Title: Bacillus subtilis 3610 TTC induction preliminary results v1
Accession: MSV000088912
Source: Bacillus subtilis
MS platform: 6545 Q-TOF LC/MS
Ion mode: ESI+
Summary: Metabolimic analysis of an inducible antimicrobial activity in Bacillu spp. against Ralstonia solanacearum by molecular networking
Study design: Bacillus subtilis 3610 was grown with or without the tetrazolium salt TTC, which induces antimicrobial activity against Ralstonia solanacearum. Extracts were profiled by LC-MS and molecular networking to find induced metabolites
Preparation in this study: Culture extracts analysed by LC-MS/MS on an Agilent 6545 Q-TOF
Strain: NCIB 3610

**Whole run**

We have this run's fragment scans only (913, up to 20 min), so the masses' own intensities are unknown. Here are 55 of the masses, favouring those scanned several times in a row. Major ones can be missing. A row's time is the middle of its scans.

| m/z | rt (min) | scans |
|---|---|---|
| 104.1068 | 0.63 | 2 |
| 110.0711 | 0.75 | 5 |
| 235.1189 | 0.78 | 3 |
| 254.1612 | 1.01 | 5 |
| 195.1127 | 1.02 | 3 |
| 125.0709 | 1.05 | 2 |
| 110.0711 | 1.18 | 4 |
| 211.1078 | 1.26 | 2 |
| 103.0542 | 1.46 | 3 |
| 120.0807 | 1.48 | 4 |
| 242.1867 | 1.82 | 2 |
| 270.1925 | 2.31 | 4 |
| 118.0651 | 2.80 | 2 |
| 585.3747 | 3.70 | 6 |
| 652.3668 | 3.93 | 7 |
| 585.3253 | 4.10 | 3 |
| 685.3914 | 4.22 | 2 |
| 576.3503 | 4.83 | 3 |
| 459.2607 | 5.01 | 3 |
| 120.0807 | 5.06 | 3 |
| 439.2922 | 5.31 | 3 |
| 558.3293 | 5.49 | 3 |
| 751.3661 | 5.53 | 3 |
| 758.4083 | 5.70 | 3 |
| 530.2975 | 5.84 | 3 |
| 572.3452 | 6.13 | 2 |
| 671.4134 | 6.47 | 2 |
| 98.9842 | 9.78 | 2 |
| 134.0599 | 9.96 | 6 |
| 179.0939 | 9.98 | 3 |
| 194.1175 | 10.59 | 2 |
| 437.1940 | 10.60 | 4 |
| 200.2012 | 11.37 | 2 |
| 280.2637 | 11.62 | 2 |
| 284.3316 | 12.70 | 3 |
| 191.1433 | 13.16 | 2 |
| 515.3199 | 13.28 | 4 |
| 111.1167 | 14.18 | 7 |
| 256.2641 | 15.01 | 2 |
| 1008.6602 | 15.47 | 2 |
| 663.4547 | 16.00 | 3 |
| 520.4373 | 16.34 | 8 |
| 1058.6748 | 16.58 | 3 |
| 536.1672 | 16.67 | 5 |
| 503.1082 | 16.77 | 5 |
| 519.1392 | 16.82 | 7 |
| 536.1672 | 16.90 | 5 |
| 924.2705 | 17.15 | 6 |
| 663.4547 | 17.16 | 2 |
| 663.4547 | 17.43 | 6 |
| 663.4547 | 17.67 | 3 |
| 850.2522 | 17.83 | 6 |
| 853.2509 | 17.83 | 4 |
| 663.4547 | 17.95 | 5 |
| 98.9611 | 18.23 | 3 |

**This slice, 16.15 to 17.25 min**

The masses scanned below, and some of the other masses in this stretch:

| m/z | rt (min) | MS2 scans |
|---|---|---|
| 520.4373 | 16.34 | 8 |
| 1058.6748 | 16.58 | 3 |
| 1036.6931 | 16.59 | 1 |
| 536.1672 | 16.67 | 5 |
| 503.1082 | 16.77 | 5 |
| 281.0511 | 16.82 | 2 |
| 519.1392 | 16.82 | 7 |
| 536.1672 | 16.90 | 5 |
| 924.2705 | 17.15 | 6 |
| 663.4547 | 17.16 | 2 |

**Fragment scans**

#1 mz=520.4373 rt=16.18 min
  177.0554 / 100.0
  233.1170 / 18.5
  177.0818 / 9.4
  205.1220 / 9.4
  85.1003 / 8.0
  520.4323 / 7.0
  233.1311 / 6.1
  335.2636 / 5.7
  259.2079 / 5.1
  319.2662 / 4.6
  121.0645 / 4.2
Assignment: Composition C32H58NO4+; not identified further. Likely class: Cinnamic acids and derivatives.
Fragment ions: 520.4323 C32H58NO4+ precursor; 233.1311 C18H17+; 233.1170 C14H17O3+; 205.1220 C13H17O2+; 177.0554 C10H9O3+; 121.0645 C8H9O+; 85.1003 C6H13+
Candidates for C32H54O4 [M+NH4]+, with the chance of each: 0.19 Docosyl trans-ferulate, CCCCCCCCCCCCCCCCCCCCCCOC(=O)C=Cc1ccc(O)c(OC)c1; 0.81 other

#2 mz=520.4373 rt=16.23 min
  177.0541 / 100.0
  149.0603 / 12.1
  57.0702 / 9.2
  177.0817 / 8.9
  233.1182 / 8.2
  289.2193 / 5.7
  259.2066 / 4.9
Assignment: Ion C32H58NO4+, likely [M+NH4]+ of C32H54O4; structure open.
Fragment ions: 259.2066 C18H27O+; 233.1182 C14H17O3+; 177.0541 C10H9O3+; 149.0603 C9H9O2+; 57.0702 C4H9+

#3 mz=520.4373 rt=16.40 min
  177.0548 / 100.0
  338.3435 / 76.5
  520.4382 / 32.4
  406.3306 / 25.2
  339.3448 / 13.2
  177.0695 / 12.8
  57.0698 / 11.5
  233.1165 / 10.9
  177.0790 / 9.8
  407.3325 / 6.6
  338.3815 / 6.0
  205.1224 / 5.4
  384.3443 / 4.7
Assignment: Composition C32H58NO4+; not identified further. This scan alone may not settle the call.
Fragment ions: 520.4382 C32H58NO4+ precursor; 406.3306 C25H44NO3+; 338.3435 C22H44NO+; 233.1165 C14H17O3+; 205.1224 C13H17O2+; 177.0695 C14H9+; 177.0548 C10H9O3+; 57.0698 C4H9+

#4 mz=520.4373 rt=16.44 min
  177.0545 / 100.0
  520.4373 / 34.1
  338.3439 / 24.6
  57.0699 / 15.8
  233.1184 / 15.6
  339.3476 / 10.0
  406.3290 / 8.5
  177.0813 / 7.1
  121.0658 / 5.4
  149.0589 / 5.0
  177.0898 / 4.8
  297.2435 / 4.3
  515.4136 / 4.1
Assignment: Ion C32H58NO4+, likely [M+NH4]+ of C32H54O4; structure open. This scan alone may not settle the call.
Fragment ions: 520.4373 C32H58NO4+ precursor; 406.3290 C25H44NO3+; 297.2435 C18H33O3+; 233.1184 C14H17O3+; 177.0898 C11H13O2+; 177.0545 C10H9O3+; 149.0589 C9H9O2+; 57.0699 C4H9+

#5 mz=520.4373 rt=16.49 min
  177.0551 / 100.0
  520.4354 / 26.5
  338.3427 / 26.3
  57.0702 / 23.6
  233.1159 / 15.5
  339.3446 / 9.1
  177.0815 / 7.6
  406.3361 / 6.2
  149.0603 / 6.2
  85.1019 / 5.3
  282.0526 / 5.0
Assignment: Composition C32H58NO4+; not identified further. This scan alone may not settle the call.
Fragment ions: 520.4354 C32H58NO4+ precursor; 338.3427 C22H44NO+; 233.1159 C14H17O3+; 177.0551 C10H9O3+; 149.0603 C9H9O2+; 85.1019 C6H13+; 57.0702 C4H9+

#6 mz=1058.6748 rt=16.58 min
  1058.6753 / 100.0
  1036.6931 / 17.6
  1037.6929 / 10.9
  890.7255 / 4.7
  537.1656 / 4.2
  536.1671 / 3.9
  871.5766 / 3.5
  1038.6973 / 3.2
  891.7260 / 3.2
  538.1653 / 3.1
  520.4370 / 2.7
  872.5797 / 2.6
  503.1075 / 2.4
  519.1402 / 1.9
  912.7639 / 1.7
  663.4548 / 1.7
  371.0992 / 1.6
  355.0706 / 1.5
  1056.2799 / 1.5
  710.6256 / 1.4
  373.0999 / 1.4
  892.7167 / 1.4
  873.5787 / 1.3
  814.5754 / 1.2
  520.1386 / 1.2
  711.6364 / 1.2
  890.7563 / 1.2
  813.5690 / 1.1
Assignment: Composition C53H93N7NaO13+; not identified further. This ion alone may not settle the call.

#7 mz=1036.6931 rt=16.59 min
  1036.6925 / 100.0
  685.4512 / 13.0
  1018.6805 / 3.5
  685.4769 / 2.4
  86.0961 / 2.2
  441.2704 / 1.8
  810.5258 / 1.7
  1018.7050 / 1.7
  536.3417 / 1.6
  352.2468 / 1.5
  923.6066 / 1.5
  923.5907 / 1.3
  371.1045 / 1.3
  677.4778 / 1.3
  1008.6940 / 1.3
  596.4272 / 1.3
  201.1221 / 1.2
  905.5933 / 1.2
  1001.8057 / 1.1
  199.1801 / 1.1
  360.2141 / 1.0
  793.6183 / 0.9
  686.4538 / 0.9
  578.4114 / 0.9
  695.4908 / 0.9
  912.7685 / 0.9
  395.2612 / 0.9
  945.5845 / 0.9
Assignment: Surfactin C, CC(C)CCCCCCCCCC1CC(O)=NC(CCC(=O)O)C(O)=NC(CC(C)C)C(O)=NC(CC(C)C)C(O)=NC(C(C)C)C(O)=NC(CC(=O)O)C(O)=NC(CC(C)C)C(O)=NC(CC(C)C)C(=O)O1 or a close isomer (C53H93N7O13, [M+H]+). Likely class: Peptidomimetics.
Fragment ions: 1036.6925 C53H94N7O13+ precursor; 1018.6805 C53H92N7O12+ (H2O lost); 1008.6940 C52H94N7O12+ (CO lost); 923.5907 C48H83N4O13+; 578.4114 C27H56N5O8+; 199.1801 C11H23N2O+; 86.0961 C5H12N+
Candidates for C53H93N7O13 [M+H]+, with the chance of each: 0.45 Surfactin C, CC(C)CCCCCCCCCC1CC(O)=NC(CCC(=O)O)C(O)=NC(CC(C)C)C(O)=NC(CC(C)C)C(O)=NC(C(C)C)C(O)=NC(CC(=O)O)C(O)=NC(CC(C)C)C(O)=NC(CC(C)C)C(=O)O1; 0.23 CC(C)CCCCCCCCCCC1OC(=O)C(CC(C)C)NC(=O)C(CC(C)C)NC(=O)C(CC(=O)O)NC(=O)C(C(C)C)NC(=O)C(CC(C)C)NC(=O)C(CC(C)C)NC(=O)C(CCC(=O)O)NC1=O; 0.05 Esperin, CCCCCCCCCCCCC1CC(=O)NC(CCC(=O)O)C(=O)NC(CC(C)C)C(=O)NC(CC(C)C)C(=O)NC(C(C)C)C(=O)NC(C(=O)NC(CC(C)C)C(=O)NC(CC(C)C)C(=O)O)CC(=O)O1; 0.05 CCC(C)CCCCCCCCC1CC(O)=NC(CCC(=O)O)C(O)=NC(CC(C)C)C(O)=NC(CC(C)C)C(O)=NC(C(C)C)C(O)=NC(CC(=O)O)C(O)=NC(CC(C)C)C(O)=NC(CC(C)C)C(=O)O1; 0.04 CCCCCCCCCCCCC1CC(=O)NC(CCC(=O)O)C(=O)NC(CC(C)C)C(=O)NC(CC(C)C)C(=O)NC(C(C)C)C(=O)NC(CC(=O)O)C(=O)NC(CC(C)C)C(=O)NC(CC(C)C)C(=O)O1; 0.18 other

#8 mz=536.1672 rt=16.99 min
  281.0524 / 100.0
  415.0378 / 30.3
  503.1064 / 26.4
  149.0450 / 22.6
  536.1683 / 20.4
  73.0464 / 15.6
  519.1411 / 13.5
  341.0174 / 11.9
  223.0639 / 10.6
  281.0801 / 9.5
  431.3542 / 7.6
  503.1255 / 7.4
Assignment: Reads as siloxane background ion.

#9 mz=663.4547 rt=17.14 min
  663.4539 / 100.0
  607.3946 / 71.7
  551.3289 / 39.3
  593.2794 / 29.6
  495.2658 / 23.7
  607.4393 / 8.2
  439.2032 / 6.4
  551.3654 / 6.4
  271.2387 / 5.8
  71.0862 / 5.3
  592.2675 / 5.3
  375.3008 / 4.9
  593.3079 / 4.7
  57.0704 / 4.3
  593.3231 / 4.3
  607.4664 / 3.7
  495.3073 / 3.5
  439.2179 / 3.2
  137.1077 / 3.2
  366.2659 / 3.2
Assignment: Ion C42H64O4P+, likely [M+H]+ of C42H63O4P; structure open.

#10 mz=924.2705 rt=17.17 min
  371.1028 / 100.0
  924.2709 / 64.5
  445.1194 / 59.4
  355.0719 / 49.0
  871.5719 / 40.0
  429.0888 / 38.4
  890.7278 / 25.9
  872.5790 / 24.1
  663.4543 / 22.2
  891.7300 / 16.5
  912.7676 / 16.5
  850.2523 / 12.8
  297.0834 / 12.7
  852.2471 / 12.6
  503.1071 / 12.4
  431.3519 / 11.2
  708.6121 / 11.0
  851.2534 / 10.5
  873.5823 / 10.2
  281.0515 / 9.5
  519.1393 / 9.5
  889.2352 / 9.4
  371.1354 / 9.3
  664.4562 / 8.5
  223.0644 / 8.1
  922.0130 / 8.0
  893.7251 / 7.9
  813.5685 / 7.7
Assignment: Reads as siloxane background ion. This scan alone may not settle the call.

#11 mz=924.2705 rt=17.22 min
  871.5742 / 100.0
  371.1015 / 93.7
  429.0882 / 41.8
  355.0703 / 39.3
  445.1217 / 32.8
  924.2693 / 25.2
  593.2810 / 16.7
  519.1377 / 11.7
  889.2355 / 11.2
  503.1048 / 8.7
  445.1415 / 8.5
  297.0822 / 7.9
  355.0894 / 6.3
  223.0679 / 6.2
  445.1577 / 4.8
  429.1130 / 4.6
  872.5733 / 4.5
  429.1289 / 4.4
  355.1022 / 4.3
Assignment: Reads as siloxane background ion. This scan alone may not settle the call.

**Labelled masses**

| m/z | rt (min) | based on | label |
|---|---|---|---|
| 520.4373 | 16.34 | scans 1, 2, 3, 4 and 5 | probably C32H54O4 [M+NH4]+ |
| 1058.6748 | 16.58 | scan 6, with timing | probably [M+Na]+ of the molecule that gives 1036.6931 (Surfactin C or an isomer) |
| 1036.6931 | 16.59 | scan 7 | Surfactin C or an isomer, C53H93N7O13 [M+H]+ |
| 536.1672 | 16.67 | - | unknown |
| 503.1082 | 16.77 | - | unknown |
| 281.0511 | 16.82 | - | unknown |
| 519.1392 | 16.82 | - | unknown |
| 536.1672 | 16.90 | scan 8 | probably a siloxane background ion |
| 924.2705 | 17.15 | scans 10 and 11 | probably a siloxane background ion |
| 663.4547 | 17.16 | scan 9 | probably C42H63O4P [M+H]+ |

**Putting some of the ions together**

- At 16.59 min, 2 masses probably come from one molecule, Surfactin C or an isomer (C53H93N7O13): 1036.6931 [M+H]+ and 1058.6748 [M+Na]+.